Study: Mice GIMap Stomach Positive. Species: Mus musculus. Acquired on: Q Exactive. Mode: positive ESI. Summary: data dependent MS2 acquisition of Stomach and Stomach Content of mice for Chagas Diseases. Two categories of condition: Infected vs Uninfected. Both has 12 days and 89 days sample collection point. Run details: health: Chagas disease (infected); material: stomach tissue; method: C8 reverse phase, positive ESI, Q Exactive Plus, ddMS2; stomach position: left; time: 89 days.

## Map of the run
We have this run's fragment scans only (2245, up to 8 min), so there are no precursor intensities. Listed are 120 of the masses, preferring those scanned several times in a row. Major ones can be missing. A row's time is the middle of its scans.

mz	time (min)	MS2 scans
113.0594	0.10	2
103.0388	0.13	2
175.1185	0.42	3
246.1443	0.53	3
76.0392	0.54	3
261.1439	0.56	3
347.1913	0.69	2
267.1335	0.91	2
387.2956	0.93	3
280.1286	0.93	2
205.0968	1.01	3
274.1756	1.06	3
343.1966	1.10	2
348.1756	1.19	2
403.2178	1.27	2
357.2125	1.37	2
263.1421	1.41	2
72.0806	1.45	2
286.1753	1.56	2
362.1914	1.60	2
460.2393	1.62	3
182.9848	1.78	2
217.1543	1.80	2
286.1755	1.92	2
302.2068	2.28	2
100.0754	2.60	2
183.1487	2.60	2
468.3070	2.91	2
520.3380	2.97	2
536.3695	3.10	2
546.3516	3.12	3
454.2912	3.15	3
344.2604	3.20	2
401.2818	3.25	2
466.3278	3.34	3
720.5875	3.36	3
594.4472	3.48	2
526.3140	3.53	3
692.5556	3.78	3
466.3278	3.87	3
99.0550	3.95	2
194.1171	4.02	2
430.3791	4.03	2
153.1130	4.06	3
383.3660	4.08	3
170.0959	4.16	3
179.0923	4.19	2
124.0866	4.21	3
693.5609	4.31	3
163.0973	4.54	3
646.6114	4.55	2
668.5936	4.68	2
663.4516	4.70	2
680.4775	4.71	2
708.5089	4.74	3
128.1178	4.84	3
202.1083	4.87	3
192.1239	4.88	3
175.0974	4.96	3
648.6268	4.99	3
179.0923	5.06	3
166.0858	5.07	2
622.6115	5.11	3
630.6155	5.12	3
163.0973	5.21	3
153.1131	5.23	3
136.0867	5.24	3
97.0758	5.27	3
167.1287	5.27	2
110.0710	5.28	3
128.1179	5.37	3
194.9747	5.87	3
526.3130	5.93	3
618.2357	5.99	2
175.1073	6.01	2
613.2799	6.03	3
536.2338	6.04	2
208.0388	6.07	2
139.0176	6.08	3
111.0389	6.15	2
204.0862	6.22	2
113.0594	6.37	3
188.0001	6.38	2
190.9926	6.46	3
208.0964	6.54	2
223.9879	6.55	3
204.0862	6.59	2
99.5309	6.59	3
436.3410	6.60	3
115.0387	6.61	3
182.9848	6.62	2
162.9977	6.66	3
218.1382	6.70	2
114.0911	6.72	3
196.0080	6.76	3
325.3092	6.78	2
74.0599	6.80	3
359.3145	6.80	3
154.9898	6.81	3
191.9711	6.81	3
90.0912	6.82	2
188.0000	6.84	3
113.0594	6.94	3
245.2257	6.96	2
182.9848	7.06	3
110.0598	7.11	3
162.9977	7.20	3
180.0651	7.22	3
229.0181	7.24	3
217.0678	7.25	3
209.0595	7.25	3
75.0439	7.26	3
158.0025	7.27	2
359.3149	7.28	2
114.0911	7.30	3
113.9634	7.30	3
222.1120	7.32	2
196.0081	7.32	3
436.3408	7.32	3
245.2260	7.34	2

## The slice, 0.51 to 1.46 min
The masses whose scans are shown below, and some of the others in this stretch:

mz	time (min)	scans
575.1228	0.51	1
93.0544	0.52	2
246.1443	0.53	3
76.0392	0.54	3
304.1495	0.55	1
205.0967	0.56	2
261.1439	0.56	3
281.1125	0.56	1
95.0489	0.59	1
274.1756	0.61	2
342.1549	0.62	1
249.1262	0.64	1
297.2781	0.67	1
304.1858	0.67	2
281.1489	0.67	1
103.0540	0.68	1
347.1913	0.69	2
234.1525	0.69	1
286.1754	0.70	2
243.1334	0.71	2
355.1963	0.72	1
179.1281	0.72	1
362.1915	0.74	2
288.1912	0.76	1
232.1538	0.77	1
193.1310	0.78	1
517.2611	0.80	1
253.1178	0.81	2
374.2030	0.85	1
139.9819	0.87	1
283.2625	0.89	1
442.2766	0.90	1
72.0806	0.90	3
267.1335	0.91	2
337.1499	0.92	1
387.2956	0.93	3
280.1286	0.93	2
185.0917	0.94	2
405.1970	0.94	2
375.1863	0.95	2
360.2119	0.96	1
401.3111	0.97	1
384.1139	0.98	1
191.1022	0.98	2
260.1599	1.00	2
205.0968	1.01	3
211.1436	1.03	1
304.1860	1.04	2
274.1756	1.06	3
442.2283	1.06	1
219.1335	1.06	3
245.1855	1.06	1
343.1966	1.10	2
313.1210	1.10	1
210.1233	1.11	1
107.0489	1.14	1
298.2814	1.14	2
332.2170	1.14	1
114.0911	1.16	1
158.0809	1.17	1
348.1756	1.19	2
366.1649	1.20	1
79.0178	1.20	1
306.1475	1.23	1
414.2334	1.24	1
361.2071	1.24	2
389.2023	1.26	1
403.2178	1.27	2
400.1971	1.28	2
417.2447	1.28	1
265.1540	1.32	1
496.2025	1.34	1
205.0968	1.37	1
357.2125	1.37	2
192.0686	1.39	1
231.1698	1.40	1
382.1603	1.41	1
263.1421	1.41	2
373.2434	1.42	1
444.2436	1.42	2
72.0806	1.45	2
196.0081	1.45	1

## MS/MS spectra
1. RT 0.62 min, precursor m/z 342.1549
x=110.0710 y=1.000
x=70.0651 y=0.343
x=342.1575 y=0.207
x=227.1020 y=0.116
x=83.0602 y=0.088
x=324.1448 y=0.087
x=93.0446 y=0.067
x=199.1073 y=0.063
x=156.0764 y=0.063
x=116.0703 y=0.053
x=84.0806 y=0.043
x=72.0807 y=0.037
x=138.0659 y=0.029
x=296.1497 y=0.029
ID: [M+H]+ of C17H19N5O3. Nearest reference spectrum His Trp from METLIN, c1ccc2[nH]cc(CC(NC(=O)C(N)Cc3c[nH]cn3)C(=O)O)c2c1; the fit is partial, so an isomer is as likely. Class: Organic acids and derivatives > Carboxylic acids and derivatives.
Annotated peaks:
- 342.1575 = C17H20N5O3+ precursor
- 324.1448 = C17H18N5O2+ (H2O lost)
- 296.1497 = C16H18N5O+ (CH2O2 lost)
- 156.0764 = C6H10N3O2+
- 138.0659 = C6H8N3O+
- 110.0710 = C5H8N3+
- 83.0602 = C4H7N2+

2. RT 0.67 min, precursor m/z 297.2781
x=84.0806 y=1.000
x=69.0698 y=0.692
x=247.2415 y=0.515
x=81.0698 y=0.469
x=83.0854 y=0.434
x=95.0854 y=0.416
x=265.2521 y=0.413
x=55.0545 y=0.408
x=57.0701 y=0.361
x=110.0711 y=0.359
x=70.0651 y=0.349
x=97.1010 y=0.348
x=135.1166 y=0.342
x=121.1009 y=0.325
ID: Precursor loses CH4O to 265.2521. Low-mass fragments fit 97.1010 C7H13+, 95.0854 C7H11+, 84.0806 C5H10N+, 83.0854 C6H11+, 81.0698 C6H9+, 70.0651 C4H8N+, 69.0698 C5H9+, 57.0701 C4H9+, 55.0545 C4H7+. Possible markers: 84.0806 (lysine or pipecolate immonium), 70.0651 (proline immonium).

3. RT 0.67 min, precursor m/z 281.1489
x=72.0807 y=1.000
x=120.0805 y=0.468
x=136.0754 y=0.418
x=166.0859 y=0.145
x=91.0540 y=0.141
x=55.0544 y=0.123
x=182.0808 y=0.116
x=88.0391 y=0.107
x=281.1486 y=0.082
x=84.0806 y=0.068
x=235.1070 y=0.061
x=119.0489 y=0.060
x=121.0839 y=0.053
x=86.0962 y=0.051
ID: [M+H]+ of C14H20N2O4; probably Val-Tyr, CC(C)C(N)C(=O)NC(Cc1ccc(O)cc1)C(=O)O or a near isomer. Confidence 0.82.
Structure candidates for C14H20N2O4 [M+H]+, most likely first:
- Val-Tyr, CC(C)C(N)C(=O)NC(Cc1ccc(O)cc1)C(=O)O (0.23)
- CCCC(N)C(=O)NC(Cc1ccc(O)cc1)C(=O)O (0.05)
- none of these (0.72)
Annotated peaks:
- 281.1486 = C14H21N2O4+ precursor
- 235.1070 = C12H15N2O3+ (C2H6O lost)
- 182.0808 = C9H12NO3+ (C5H9NO lost)
- 166.0859 = C9H12NO2+
- 136.0754 = C8H10NO+
- 120.0805 = C8H10N+
- 119.0489 = C8H7O+
- 91.0540 = C7H7+
- 88.0391 = C3H6NO2+
- 86.0962 = C5H12N+
- 84.0806 = C5H10N+
- 72.0807 = C4H10N+
- 55.0544 = C4H7+

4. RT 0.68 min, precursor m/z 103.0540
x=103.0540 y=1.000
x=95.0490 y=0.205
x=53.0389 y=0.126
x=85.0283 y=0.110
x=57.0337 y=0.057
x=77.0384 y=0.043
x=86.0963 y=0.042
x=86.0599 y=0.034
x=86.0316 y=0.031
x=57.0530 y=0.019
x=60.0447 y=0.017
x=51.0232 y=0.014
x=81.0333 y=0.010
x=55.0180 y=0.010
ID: Low-mass fragments fit 77.0384 C6H5+, 53.0389 C4H5+, 51.0232 C4H3+.

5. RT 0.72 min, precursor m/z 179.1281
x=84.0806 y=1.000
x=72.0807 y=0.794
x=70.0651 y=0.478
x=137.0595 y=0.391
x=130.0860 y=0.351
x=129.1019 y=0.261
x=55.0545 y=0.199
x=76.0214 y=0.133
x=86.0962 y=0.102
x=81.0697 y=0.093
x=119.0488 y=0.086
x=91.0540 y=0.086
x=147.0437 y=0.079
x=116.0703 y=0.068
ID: Tentative formulas, best first: C9H15N4+, score 0.15. Low-mass fragments fit 86.0962 C5H12N+, 84.0806 C5H10N+, 72.0807 C4H10N+, 70.0651 C4H8N+. Possible markers: 84.0806 (lysine or pipecolate immonium), 70.0651 (proline immonium).

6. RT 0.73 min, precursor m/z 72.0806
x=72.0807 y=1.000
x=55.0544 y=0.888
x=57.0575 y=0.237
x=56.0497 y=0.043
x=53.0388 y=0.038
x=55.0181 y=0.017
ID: The ion is C4H10N+. Confidence 1.00.
Annotated peaks:
- 72.0807 = C4H10N+ precursor
- 56.0497 = C3H6N+ (CH4 lost)
- 55.0544 = C4H7+ (NH3 lost)

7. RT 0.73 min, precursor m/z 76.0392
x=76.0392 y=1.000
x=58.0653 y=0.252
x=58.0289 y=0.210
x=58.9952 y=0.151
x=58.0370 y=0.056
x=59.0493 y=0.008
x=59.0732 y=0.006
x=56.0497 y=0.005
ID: The ion is C2H6NO2+.

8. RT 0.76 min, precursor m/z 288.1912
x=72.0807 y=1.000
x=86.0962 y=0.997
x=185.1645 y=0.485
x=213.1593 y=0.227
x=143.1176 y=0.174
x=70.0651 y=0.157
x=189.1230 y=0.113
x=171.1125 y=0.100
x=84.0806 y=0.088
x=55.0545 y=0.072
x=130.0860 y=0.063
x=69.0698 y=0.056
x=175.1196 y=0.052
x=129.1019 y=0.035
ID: [M+H]+ of C13H25N3O4; a weak lead is Ile-Val-Gly, CCC(C)C(N)C(=O)NC(C(=O)NCC(=O)O)C(C)C or something close to it. Confidence 0.51. Class: Polypeptides.
Structure candidates for C13H25N3O4 [M+H]+, most likely first:
- Ile-Val-Gly, CCC(C)C(N)C(=O)NC(C(=O)NCC(=O)O)C(C)C (0.43)
- Val-Ile-Gly, CCC(C)C(NC(=O)C(N)C(C)C)C(=O)NCC(=O)O (0.04)
- none of these (0.53)
Annotated peaks:
- 213.1593 = C11H21N2O2+ (C2H5NO2 lost)
- 189.1230 = C8H17N2O3+ (C5H9NO lost)
- 185.1645 = C10H21N2O+
- 171.1125 = C8H15N2O2+
- 143.1176 = C7H15N2O+
- 130.0860 = C6H12NO2+
- 86.0962 = C5H12N+
- 84.0806 = C5H10N+
- 72.0807 = C4H10N+
- 70.0651 = C4H8N+
- 69.0698 = C5H9+
- 55.0545 = C4H7+

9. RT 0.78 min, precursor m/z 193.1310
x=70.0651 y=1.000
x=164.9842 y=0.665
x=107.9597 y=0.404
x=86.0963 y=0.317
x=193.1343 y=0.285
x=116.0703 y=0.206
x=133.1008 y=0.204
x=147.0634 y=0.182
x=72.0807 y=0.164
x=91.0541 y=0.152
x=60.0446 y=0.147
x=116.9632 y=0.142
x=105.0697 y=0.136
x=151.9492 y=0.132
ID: The ion is C9H18N2NaO+. This ion alone may not settle the call.

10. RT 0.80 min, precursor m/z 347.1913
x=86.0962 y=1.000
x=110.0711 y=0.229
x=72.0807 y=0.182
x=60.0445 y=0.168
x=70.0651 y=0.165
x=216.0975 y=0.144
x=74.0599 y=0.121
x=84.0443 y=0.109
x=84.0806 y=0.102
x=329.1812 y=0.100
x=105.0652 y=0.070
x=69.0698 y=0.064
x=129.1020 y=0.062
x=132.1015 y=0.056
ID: [M+H]+ of C14H26N4O6; a weak lead is Ser-Gln-Ile, CCC(C)C(NC(=O)C(CCC(N)=O)NC(=O)C(N)CO)C(=O)O or something close to it. Confidence 0.52. Class: Carboxylic acids and derivatives.
Structure candidates for C14H26N4O6 [M+H]+, most likely first:
- Ser-Gln-Ile, CCC(C)C(NC(=O)C(CCC(N)=O)NC(=O)C(N)CO)C(=O)O (0.13)
- Ser-Gln-Leu, CC(C)CC(NC(=O)C(CCC(N)=O)NC(=O)C(N)CO)C(=O)O (0.10)
- none of these (0.77)
Annotated peaks:
- 329.1812 = C14H25N4O5+ (H2O lost)
- 216.0975 = C8H14N3O4+
- 132.1015 = C6H14NO2+
- 129.1020 = C6H13N2O+
- 110.0711 = C5H8N3+
- 105.0652 = C3H9N2O2+
- 86.0962 = C5H12N+
- 84.0806 = C5H10N+
- 84.0443 = C4H6NO+
- 74.0599 = C3H8NO+
- 72.0807 = C4H10N+
- 70.0651 = C4H8N+
- 69.0698 = C5H9+
- 60.0445 = C2H6NO+

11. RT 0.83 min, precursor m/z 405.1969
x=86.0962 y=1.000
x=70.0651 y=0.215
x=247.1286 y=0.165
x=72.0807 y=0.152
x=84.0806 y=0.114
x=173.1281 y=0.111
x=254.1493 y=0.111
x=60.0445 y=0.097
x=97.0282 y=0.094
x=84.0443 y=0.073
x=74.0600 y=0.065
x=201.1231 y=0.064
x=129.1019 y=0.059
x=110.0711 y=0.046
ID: C16H29N4O8+; most likely C16H28N4O8 as [M+H]+. No structure assigned. Confidence 0.93. Class: Polypeptides.
Annotated peaks:
- 254.1493 = C12H20N3O3+
- 247.1286 = C10H19N2O5+
- 201.1231 = C9H17N2O3+
- 173.1281 = C8H17N2O2+
- 129.1019 = C6H13N2O+
- 110.0711 = C5H8N3+
- 97.0282 = C5H5O2+
- 86.0962 = C5H12N+
- 84.0806 = C5H10N+
- 84.0443 = C4H6NO+
- 74.0600 = C3H8NO+
- 72.0807 = C4H10N+
- 70.0651 = C4H8N+
- 60.0445 = C2H6NO+

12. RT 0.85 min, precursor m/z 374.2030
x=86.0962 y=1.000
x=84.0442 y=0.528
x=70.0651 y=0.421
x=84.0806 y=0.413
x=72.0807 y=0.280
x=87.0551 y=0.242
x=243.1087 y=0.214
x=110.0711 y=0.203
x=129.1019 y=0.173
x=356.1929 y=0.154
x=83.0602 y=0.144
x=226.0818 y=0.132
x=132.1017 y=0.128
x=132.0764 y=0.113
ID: [M+H]+ of C15H27N5O6; a weak lead is Asn-Gln-Ile, CCC(C)C(NC(=O)C(CCC(N)=O)NC(=O)C(N)CC(N)=O)C(=O)O or something close to it. Confidence 0.51. Class: Polypeptides.
Structure candidates for C15H27N5O6 [M+H]+, most likely first:
- Asn-Gln-Ile, CCC(C)C(NC(=O)C(CCC(N)=O)NC(=O)C(N)CC(N)=O)C(=O)O (0.35)
- Asn-Gln-Leu, CC(C)CC(NC(=O)C(CCC(N)=O)NC(=O)C(N)CC(N)=O)C(=O)O (0.06)
- none of these (0.59)
Annotated peaks:
- 356.1929 = C15H26N5O5+ (H2O lost)
- 243.1087 = C9H15N4O4+
- 226.0818 = C9H12N3O4+
- 132.1017 = C6H14NO2+
- 132.0764 = C4H10N3O2+
- 129.1019 = C6H13N2O+
- 110.0711 = C5H8N3+
- 87.0551 = C3H7N2O+
- 86.0962 = C5H12N+
- 84.0806 = C5H10N+
- 84.0442 = C4H6NO+
- 83.0602 = C4H7N2+
- 72.0807 = C4H10N+
- 70.0651 = C4H8N+

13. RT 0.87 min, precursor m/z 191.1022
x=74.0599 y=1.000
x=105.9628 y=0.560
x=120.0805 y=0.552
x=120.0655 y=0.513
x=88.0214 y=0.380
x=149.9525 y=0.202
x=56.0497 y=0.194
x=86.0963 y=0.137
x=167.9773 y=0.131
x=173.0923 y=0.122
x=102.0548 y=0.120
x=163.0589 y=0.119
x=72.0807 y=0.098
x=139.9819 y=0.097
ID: C7H15N2O4+; most likely C7H14N2O4 as [M+H]+. No structure assigned. Confidence 0.99.
Structure candidates for C7H14N2O4 [M+H]+, most likely first:
- alanyl-threonine, CC(N)C(=O)NC(C(=O)O)C(C)O (0.46)
- H-thr-ala-oh, CC(NC(=O)C(N)C(C)O)C(=O)O (0.03)
- none of these (0.51)
Annotated peaks:
- 173.0923 = C7H13N2O3+ (H2O lost)
- 120.0655 = C4H10NO3+ (C3H5NO lost)
- 102.0548 = C4H8NO2+ (C3H7NO2 lost)
- 86.0963 = C5H12N+
- 74.0599 = C3H8NO+
- 72.0807 = C4H10N+
- 56.0497 = C3H6N+

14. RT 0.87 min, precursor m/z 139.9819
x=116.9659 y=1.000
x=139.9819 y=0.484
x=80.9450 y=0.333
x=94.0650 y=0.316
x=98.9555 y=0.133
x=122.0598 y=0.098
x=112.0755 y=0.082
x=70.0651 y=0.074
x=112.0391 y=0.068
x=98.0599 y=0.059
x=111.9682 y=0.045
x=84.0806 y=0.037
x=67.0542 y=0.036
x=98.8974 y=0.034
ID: Reads as inorganic or metal-containing ion. Confidence 0.80.

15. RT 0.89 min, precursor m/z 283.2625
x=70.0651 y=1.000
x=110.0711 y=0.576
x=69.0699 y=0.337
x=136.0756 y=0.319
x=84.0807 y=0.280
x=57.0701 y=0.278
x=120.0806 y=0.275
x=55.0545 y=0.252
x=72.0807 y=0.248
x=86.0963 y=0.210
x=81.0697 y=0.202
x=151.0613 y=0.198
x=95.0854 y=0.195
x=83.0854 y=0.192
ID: Low-mass fragments fit 95.0854 C7H11+, 83.0854 C6H11+, 81.0697 C6H9+, 72.0807 C4H10N+, 70.0651 C4H8N+, 69.0699 C5H9+, 57.0701 C4H9+, 55.0545 C4H7+. Possible markers: 70.0651 (proline immonium).

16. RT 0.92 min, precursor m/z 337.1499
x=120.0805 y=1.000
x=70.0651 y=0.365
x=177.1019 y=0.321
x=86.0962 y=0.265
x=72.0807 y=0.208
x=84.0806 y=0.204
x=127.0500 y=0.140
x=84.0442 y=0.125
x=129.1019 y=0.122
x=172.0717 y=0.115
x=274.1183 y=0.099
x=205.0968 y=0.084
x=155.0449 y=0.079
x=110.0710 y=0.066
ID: C15H21N4O5+; most likely C15H20N4O5 as [M+H]+. No structure assigned. Confidence 0.95. Class: Polypeptides.
Structure candidates for C15H20N4O5 [M+H]+, most likely first:
- NCC(=O)NC(Cc1ccccc1)C(=O)NCC(=O)NCC(=O)O (0.51)
- none of these (0.49)
Annotated peaks:
- 274.1183 = C14H16N3O3+ (CH5NO2 lost)
- 205.0968 = C11H13N2O2+
- 177.1019 = C10H13N2O+
- 172.0717 = C6H10N3O3+
- 155.0449 = C6H7N2O3+
- 129.1019 = C6H13N2O+
- 127.0500 = C5H7N2O2+
- 120.0805 = C8H10N+
- 110.0710 = C5H8N3+
- 86.0962 = C5H12N+
- 84.0806 = C5H10N+
- 84.0442 = C4H6NO+
- 72.0807 = C4H10N+
- 70.0651 = C4H8N+

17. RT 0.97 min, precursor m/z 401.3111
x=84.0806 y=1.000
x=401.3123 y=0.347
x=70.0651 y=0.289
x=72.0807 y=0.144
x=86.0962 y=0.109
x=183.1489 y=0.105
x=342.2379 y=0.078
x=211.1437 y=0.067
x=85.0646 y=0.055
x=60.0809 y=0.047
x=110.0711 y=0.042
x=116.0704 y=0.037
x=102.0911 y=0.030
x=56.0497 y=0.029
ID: Ion formula probably C20H41N4O4+. Confidence 0.74.
Annotated peaks:
- 401.3123 = C20H41N4O4+ precursor
- 342.2379 = C17H32N3O4+ (C3H9N lost)
- 211.1437 = C11H19N2O2+
- 183.1489 = C10H19N2O+
- 110.0711 = C5H8N3+
- 86.0962 = C5H12N+
- 85.0646 = C5H9O+
- 84.0806 = C5H10N+
- 72.0807 = C4H10N+
- 70.0651 = C4H8N+
- 60.0809 = C3H10N+

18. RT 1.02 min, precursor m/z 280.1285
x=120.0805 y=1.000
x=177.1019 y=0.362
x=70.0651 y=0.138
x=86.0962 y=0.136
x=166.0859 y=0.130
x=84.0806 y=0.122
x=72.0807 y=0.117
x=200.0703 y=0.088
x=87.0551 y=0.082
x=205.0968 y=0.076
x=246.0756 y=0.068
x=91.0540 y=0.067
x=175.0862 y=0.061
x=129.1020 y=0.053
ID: C13H18N3O4+; most likely C13H17N3O4 as [M+H]+. No structure assigned. Confidence 0.96. Class: Carboxylic acids and derivatives.
Structure candidates for C13H17N3O4 [M+H]+, most likely first:
- Gly-Phe-Gly, NCC(=O)NC(Cc1ccccc1)C(=O)NCC(=O)O (0.16)
- Gly-Gly-Phe, NCC(=O)NCC(=O)NC(Cc1ccccc1)C(=O)O (0.07)
- Phe-Gly-Gly, NC(Cc1ccccc1)C(=O)NCC(=O)NCC(=O)O (0.06)
- none of these (0.71)
Annotated peaks:
- 205.0968 = C11H13N2O2+ (C2H5NO2 lost)
- 200.0703 = C12H10NO2+
- 177.1019 = C10H13N2O+
- 175.0862 = C10H11N2O+
- 166.0859 = C9H12NO2+
- 129.1020 = C6H13N2O+
- 120.0805 = C8H10N+
- 91.0540 = C7H7+
- 87.0551 = C3H7N2O+
- 86.0962 = C5H12N+
- 84.0806 = C5H10N+
- 72.0807 = C4H10N+
- 70.0651 = C4H8N+

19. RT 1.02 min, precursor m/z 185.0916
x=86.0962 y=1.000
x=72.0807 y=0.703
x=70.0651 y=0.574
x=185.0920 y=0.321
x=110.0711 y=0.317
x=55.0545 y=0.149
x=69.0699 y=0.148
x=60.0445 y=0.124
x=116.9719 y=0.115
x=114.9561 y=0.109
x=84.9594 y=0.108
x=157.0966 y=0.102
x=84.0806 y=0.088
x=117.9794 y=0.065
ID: The ion is C8H13N2O3+. Confidence 0.92.
Structure candidates for C8H12N2O3 [M+H]+, most likely first:
- O=C1NC(CO)C(=O)N2CCCC12 (0.17)
- none of these (0.83)
Annotated peaks:
- 185.0920 = C8H13N2O3+ precursor
- 157.0966 = C7H13N2O2+ (CO lost)
- 86.0962 = C5H12N+ (C3HNO3 lost)
- 84.0806 = C5H10N+
- 72.0807 = C4H10N+
- 70.0651 = C4H8N+
- 69.0699 = C5H9+
- 60.0445 = C2H6NO+
- 55.0545 = C4H7+

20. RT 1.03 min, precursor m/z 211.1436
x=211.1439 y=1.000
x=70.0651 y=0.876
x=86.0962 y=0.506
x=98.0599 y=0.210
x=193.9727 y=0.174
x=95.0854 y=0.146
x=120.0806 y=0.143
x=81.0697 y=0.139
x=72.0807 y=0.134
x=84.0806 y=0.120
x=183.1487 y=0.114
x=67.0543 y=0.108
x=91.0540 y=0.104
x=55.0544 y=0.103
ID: [M+H]+ of C11H18N2O2; probably Cyclo(proline-leucine), CC(C)CC1NC(=O)C2CCCN2C1=O or a near isomer. Confidence 0.85.
Structure candidates for C11H18N2O2 [M+H]+, most likely first:
- Cyclo(proline-leucine), CC(C)CC1NC(=O)C2CCCN2C1=O (0.35)
- none of these (0.65)
Annotated peaks:
- 211.1439 = C11H19N2O2+ precursor
- 183.1487 = C10H19N2O+ (CO lost)
- 120.0806 = C8H10N+ (C3H9NO2 lost)
- 98.0599 = C5H8NO+
- 95.0854 = C7H11+
- 91.0540 = C7H7+
- 86.0962 = C5H12N+
- 84.0806 = C5H10N+
- 81.0697 = C6H9+
- 72.0807 = C4H10N+
- 70.0651 = C4H8N+
- 67.0543 = C5H7+
- 55.0544 = C4H7+

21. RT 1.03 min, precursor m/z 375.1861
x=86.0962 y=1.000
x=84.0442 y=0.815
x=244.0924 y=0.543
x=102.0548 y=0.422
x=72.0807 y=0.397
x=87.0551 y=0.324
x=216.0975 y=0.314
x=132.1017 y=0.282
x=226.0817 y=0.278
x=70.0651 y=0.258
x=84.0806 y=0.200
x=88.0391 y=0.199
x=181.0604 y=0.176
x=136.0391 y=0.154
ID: [M+H]+ of C15H26N4O7; a weak lead is Asn-Glu-Ile, CCC(C)C(NC(=O)C(CCC(=O)O)NC(=O)C(N)CC(N)=O)C(=O)O or something close to it. Confidence 0.52. Class: Polypeptides.
Structure candidates for C15H26N4O7 [M+H]+, most likely first:
- Asn-Glu-Ile, CCC(C)C(NC(=O)C(CCC(=O)O)NC(=O)C(N)CC(N)=O)C(=O)O (0.34)
- Asn-Glu-Leu, CC(C)CC(NC(=O)C(CCC(=O)O)NC(=O)C(N)CC(N)=O)C(=O)O (0.03)
- none of these (0.63)
Annotated peaks:
- 244.0924 = C9H14N3O5+
- 226.0817 = C9H12N3O4+
- 216.0975 = C8H14N3O4+
- 181.0604 = C8H9N2O3+
- 136.0391 = C7H6NO2+
- 132.1017 = C6H14NO2+
- 102.0548 = C4H8NO2+
- 88.0391 = C3H6NO2+
- 87.0551 = C3H7N2O+
- 86.0962 = C5H12N+
- 84.0806 = C5H10N+
- 84.0442 = C4H6NO+
- 72.0807 = C4H10N+
- 70.0651 = C4H8N+

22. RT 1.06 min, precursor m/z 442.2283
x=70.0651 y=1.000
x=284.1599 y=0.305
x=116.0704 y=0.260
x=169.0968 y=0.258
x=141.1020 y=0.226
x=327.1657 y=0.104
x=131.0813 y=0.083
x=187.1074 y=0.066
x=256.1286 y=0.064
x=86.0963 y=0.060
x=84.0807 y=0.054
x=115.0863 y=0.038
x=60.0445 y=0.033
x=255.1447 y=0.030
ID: C19H32N5O7+; most likely C19H31N5O7 as [M+H]+. No structure assigned. Confidence 0.99. Class: Polypeptides.
Structure candidates for C19H31N5O7 [M+H]+, most likely first:
- CC(NC(=O)C1CCCN1C(=O)C(C)NC(=O)C(N)CO)C(=O)N1CCCC1C(=O)O (in silico) (0.18)
- none of these (0.82)
Annotated peaks:
- 327.1657 = C14H23N4O5+
- 284.1599 = C13H22N3O4+
- 256.1286 = C11H18N3O4+
- 187.1074 = C8H15N2O3+
- 169.0968 = C8H13N2O2+
- 141.1020 = C7H13N2O+
- 131.0813 = C5H11N2O2+
- 116.0704 = C5H10NO2+
- 86.0963 = C5H12N+
- 84.0807 = C5H10N+
- 70.0651 = C4H8N+

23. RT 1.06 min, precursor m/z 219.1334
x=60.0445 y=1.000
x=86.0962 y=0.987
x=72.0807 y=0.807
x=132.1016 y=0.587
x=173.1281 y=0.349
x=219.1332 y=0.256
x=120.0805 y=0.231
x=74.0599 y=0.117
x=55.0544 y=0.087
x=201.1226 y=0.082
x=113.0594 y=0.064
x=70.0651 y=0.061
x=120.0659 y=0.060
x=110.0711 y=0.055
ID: The ion is C9H19N2O4+. Confidence 1.00. Class: Carboxylic acids and derivatives.
Annotated peaks:
- 219.1332 = C9H19N2O4+ precursor
- 201.1226 = C9H17N2O3+ (H2O lost)
- 173.1281 = C8H17N2O2+ (CH2O2 lost)
- 132.1016 = C6H14NO2+ (C3H5NO2 lost)
- 120.0805 = C8H10N+
- 120.0659 = C4H10NO3+ (C5H9NO lost)
- 113.0594 = C6H9O2+
- 86.0962 = C5H12N+
- 74.0599 = C3H8NO+
- 72.0807 = C4H10N+
- 70.0651 = C4H8N+
- 60.0445 = C2H6NO+
- 55.0544 = C4H7+

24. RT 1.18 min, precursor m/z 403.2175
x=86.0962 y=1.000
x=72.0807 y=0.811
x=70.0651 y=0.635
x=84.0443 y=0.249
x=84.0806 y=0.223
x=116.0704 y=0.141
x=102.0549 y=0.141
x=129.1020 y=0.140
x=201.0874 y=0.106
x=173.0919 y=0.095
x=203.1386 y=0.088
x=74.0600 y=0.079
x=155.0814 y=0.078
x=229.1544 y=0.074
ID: C17H31N4O7+; most likely C17H30N4O7 as [M+H]+. No structure assigned. Confidence 0.97. Class: Polypeptides.
Annotated peaks:
- 229.1544 = C11H21N2O3+
- 203.1386 = C9H19N2O3+
- 201.0874 = C8H13N2O4+
- 173.0919 = C7H13N2O3+
- 155.0814 = C7H11N2O2+
- 129.1020 = C6H13N2O+
- 116.0704 = C5H10NO2+
- 102.0549 = C4H8NO2+
- 86.0962 = C5H12N+
- 84.0806 = C5H10N+
- 84.0443 = C4H6NO+
- 74.0600 = C3H8NO+
- 72.0807 = C4H10N+
- 70.0651 = C4H8N+

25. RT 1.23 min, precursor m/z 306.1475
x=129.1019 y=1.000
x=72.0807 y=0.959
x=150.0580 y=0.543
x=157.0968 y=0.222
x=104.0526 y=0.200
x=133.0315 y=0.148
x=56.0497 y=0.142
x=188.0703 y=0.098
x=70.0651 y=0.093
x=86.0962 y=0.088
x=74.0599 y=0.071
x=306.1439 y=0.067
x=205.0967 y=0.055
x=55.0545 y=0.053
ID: C12H24N3O4S+; most likely C12H23N3O4S as [M+H]+. No structure assigned. Confidence 1.00. Class: Carboxylic acids and derivatives.
Structure candidates for C12H23N3O4S [M+H]+, most likely first:
- Val-Gly-Met, CSCCC(NC(=O)CNC(=O)C(N)C(C)C)C(=O)O (0.23)
- Gly-Val-Met, CSCCC(NC(=O)C(NC(=O)CN)C(C)C)C(=O)O (0.10)
- none of these (0.67)
Annotated peaks:
- 306.1439 = C12H24N3O4S+ precursor
- 205.0967 = C11H13N2O2+
- 157.0968 = C7H13N2O2+
- 150.0580 = C5H12NO2S+
- 133.0315 = C5H9O2S+
- 129.1019 = C6H13N2O+
- 104.0526 = C4H10NS+
- 86.0962 = C5H12N+
- 74.0599 = C3H8NO+
- 72.0807 = C4H10N+
- 70.0651 = C4H8N+
- 56.0497 = C3H6N+
- 55.0545 = C4H7+

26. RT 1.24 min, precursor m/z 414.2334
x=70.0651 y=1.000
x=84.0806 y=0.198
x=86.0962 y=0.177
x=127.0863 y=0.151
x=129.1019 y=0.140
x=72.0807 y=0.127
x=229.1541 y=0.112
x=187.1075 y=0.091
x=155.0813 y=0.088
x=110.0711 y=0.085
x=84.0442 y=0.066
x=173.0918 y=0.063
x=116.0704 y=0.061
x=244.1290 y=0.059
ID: C18H32N5O6+; most likely C18H31N5O6 as [M+H]+. No structure assigned. Confidence 0.95. Class: Polypeptides.
Annotated peaks:
- 244.1290 = C10H18N3O4+
- 229.1541 = C11H21N2O3+
- 187.1075 = C8H15N2O3+
- 173.0918 = C7H13N2O3+
- 155.0813 = C7H11N2O2+
- 129.1019 = C6H13N2O+
- 127.0863 = C6H11N2O+
- 116.0704 = C5H10NO2+
- 110.0711 = C5H8N3+
- 86.0962 = C5H12N+
- 84.0806 = C5H10N+
- 84.0442 = C4H6NO+
- 72.0807 = C4H10N+
- 70.0651 = C4H8N+

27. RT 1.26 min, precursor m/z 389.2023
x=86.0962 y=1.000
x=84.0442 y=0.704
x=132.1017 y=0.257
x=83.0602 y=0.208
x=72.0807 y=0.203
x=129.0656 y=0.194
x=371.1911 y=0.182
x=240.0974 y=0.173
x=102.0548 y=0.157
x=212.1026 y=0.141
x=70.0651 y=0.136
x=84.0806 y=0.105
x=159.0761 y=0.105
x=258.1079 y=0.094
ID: C16H29N4O7+; most likely C16H28N4O7 as [M+H]+. No structure assigned. Confidence 0.99.
Structure candidates for C16H28N4O7 [M+H]+, most likely first:
- Gln-Glu-Leu, CC(C)CC(NC(=O)C(CCC(=O)O)NC(=O)C(N)CCC(N)=O)C(=O)O (0.34)
- Gln-Glu-Ile, CCC(C)C(NC(=O)C(CCC(=O)O)NC(=O)C(N)CCC(N)=O)C(=O)O (0.09)
- Glu-Gln-Leu, CC(C)CC(NC(=O)C(CCC(N)=O)NC(=O)C(N)CCC(=O)O)C(=O)O (0.08)
- none of these (0.49)
Annotated peaks:
- 371.1911 = C16H27N4O6+ (H2O lost)
- 258.1079 = C10H16N3O5+
- 240.0974 = C10H14N3O4+
- 212.1026 = C9H14N3O3+
- 159.0761 = C6H11N2O3+
- 132.1017 = C6H14NO2+
- 129.0656 = C5H9N2O2+
- 102.0548 = C4H8NO2+
- 86.0962 = C5H12N+
- 84.0806 = C5H10N+
- 84.0442 = C4H6NO+
- 83.0602 = C4H7N2+
- 72.0807 = C4H10N+
- 70.0651 = C4H8N+

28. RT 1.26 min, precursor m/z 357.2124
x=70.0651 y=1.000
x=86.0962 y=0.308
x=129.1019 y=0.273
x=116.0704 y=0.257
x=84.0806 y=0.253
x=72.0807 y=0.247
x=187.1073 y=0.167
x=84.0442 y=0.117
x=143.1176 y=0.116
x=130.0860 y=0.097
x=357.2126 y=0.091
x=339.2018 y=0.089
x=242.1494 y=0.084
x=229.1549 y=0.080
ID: C16H29N4O5+; most likely C16H28N4O5 as [M+H]+. No structure assigned. Confidence 0.95.
Annotated peaks:
- 357.2126 = C16H29N4O5+ precursor
- 339.2018 = C16H27N4O4+ (H2O lost)
- 242.1494 = C11H20N3O3+
- 229.1549 = C11H21N2O3+
- 187.1073 = C8H15N2O3+
- 143.1176 = C7H15N2O+
- 130.0860 = C6H12NO2+
- 129.1019 = C6H13N2O+
- 116.0704 = C5H10NO2+
- 86.0962 = C5H12N+
- 84.0806 = C5H10N+
- 84.0442 = C4H6NO+
- 72.0807 = C4H10N+
- 70.0651 = C4H8N+

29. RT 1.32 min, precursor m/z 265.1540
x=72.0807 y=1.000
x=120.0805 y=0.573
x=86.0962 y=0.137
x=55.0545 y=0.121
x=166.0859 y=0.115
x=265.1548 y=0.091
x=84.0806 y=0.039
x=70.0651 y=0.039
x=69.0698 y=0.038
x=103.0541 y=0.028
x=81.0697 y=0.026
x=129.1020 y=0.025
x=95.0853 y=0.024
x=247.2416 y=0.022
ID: [M+H]+ of C14H20N2O3. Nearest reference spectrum Valylphenylalanine, CC(C)C(N)C(O)=NC(Cc1ccccc1)C(=O)O; the fit is partial, so an isomer is as likely. Compound class: Carboxylic acids and derivatives.
Annotated peaks:
- 265.1548 = C14H21N2O3+ precursor
- 166.0859 = C9H12NO2+ (C5H9NO lost)
- 120.0805 = C8H10N+
- 86.0962 = C5H12N+
- 84.0806 = C5H10N+
- 72.0807 = C4H10N+
- 70.0651 = C4H8N+
- 55.0545 = C4H7+

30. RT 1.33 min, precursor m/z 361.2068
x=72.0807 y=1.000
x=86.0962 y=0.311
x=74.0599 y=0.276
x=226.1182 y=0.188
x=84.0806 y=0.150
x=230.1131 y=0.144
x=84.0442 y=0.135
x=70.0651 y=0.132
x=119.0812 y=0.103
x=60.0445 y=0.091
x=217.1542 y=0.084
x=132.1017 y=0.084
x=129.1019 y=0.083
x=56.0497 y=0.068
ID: C15H29N4O6+; most likely C15H28N4O6 as [M+H]+. No structure assigned. Confidence 0.95.
Annotated peaks:
- 230.1131 = C9H16N3O4+
- 226.1182 = C10H16N3O3+
- 217.1542 = C10H21N2O3+
- 132.1017 = C6H14NO2+
- 129.1019 = C6H13N2O+
- 119.0812 = C4H11N2O2+
- 86.0962 = C5H12N+
- 84.0806 = C5H10N+
- 84.0442 = C4H6NO+
- 74.0599 = C3H8NO+
- 72.0807 = C4H10N+
- 70.0651 = C4H8N+
- 60.0445 = C2H6NO+
- 56.0497 = C3H6N+

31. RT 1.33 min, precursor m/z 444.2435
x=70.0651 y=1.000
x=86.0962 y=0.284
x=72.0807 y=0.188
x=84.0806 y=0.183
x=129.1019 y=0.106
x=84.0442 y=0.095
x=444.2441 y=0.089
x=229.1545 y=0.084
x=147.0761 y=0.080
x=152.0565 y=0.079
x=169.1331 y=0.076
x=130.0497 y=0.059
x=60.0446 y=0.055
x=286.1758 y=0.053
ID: C19H34N5O7+; most likely C19H33N5O7 as [M+H]+. No structure assigned. Confidence 0.91.
Annotated peaks:
- 444.2441 = C19H34N5O7+ precursor
- 286.1758 = C13H24N3O4+
- 229.1545 = C11H21N2O3+
- 169.1331 = C9H17N2O+
- 152.0565 = C5H6N5O+
- 147.0761 = C5H11N2O3+
- 130.0497 = C5H8NO3+
- 129.1019 = C6H13N2O+
- 86.0962 = C5H12N+
- 84.0806 = C5H10N+
- 84.0442 = C4H6NO+
- 72.0807 = C4H10N+
- 70.0651 = C4H8N+
- 60.0446 = C2H6NO+

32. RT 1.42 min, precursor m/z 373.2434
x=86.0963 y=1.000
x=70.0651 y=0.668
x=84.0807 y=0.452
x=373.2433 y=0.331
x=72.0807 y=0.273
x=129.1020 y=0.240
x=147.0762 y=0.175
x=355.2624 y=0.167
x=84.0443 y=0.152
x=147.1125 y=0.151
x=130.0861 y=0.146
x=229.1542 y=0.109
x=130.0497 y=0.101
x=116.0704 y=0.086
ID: C17H33N4O5+; most likely C17H32N4O5 as [M+H]+. No structure assigned. Confidence 0.90.
Annotated peaks:
- 373.2433 = C17H33N4O5+ precursor
- 229.1542 = C11H21N2O3+
- 147.1125 = C6H15N2O2+
- 147.0762 = C5H11N2O3+
- 130.0861 = C6H12NO2+
- 130.0497 = C5H8NO3+
- 129.1020 = C6H13N2O+
- 116.0704 = C5H10NO2+
- 86.0963 = C5H12N+
- 84.0807 = C5H10N+
- 84.0443 = C4H6NO+
- 72.0807 = C4H10N+
- 70.0651 = C4H8N+

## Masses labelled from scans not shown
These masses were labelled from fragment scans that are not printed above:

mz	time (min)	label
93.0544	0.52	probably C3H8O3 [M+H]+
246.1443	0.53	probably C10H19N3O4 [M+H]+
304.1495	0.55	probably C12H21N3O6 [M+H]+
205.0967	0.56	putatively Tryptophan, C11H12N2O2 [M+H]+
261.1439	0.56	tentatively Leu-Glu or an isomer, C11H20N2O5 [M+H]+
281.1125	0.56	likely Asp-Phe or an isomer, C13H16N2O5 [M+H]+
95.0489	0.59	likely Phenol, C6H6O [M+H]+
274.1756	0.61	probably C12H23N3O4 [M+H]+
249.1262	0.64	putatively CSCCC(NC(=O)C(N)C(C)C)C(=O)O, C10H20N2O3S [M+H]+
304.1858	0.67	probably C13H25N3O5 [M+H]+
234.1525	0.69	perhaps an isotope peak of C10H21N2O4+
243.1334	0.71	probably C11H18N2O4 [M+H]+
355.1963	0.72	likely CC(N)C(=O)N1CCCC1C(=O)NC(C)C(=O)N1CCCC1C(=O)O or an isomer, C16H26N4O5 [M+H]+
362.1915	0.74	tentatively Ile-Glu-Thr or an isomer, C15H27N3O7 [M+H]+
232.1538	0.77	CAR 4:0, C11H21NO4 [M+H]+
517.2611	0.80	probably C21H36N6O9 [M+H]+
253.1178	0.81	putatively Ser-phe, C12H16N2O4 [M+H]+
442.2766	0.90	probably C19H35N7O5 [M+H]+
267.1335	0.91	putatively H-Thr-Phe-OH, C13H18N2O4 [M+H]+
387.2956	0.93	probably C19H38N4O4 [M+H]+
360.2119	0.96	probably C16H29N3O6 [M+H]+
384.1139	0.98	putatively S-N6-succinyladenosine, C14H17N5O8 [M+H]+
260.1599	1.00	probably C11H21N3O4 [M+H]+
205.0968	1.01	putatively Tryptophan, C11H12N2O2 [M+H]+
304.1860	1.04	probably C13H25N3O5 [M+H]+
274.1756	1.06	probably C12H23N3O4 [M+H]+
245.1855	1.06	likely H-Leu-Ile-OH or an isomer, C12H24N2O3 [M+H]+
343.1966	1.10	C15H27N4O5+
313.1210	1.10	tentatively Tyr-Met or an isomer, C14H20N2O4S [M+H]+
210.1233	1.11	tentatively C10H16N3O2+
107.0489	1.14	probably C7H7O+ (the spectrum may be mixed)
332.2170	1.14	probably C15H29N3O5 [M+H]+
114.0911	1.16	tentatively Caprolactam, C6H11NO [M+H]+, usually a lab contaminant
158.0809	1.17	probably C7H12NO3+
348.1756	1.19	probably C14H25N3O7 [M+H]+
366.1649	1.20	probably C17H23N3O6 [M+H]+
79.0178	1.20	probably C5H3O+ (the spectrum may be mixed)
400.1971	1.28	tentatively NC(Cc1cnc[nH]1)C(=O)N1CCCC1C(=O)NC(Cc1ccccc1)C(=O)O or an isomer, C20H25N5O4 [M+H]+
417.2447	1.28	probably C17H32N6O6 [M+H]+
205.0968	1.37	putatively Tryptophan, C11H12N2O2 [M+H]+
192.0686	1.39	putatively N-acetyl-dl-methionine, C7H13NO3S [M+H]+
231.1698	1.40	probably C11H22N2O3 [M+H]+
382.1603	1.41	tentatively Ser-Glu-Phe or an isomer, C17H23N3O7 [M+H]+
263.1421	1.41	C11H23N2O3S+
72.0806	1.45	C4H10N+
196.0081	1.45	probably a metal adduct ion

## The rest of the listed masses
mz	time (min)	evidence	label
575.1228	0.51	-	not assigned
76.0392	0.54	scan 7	probably C2H6NO2+
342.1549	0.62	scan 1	tentatively His Trp from METLIN or an isomer, C17H19N5O3 [M+H]+
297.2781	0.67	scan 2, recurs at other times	not assigned (perhaps background, or a peak's tail)
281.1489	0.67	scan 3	likely Val-Tyr or an isomer, C14H20N2O4 [M+H]+
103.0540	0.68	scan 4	not assigned
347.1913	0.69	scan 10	tentatively Ser-Gln-Ile or an isomer, C14H26N4O6 [M+H]+
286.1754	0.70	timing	probably [M+H-H2O]+ of the molecule that gives 304.1858 (C13H25N3O5)
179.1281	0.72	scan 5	not assigned
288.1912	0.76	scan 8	tentatively Ile-Val-Gly or an isomer, C13H25N3O4 [M+H]+
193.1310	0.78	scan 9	probably C9H18N2NaO+
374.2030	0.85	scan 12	tentatively Asn-Gln-Ile or an isomer, C15H27N5O6 [M+H]+
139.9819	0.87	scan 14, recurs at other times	probably an inorganic or metal-containing ion (perhaps background, or a peak's tail)
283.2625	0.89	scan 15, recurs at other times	not assigned (perhaps background, or a peak's tail)
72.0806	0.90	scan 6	C4H10N+
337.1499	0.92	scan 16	probably C15H20N4O5 [M+H]+
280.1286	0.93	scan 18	probably C13H17N3O4 [M+H]+
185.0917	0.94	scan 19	C8H13N2O3+
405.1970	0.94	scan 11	probably C16H28N4O8 [M+H]+
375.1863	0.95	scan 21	tentatively Asn-Glu-Ile or an isomer, C15H26N4O7 [M+H]+
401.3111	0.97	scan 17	tentatively C20H41N4O4+
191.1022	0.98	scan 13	probably C7H14N2O4 [M+H]+
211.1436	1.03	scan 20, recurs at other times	likely Cyclo(proline-leucine) or an isomer, C11H18N2O2 [M+H]+ (perhaps background, or a peak's tail)
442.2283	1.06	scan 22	probably C19H31N5O7 [M+H]+
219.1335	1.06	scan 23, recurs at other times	C9H19N2O4+ (perhaps background, or a peak's tail)
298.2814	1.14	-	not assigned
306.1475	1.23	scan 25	probably C12H23N3O4S [M+H]+
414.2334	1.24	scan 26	probably C18H31N5O6 [M+H]+
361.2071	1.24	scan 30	probably C15H28N4O6 [M+H]+
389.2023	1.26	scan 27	probably C16H28N4O7 [M+H]+
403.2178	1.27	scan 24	probably C17H30N4O7 [M+H]+
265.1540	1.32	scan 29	tentatively Valylphenylalanine or an isomer, C14H20N2O3 [M+H]+
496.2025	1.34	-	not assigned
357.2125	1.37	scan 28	probably C16H28N4O5 [M+H]+
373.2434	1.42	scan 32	probably C17H32N4O5 [M+H]+
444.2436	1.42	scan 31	probably C19H33N5O7 [M+H]+

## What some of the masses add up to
- At 0.67 min, 2 masses probably come from one molecule, C13H25N3O5: 304.1858 [M+H]+ and 286.1754 [M+H-H2O]+.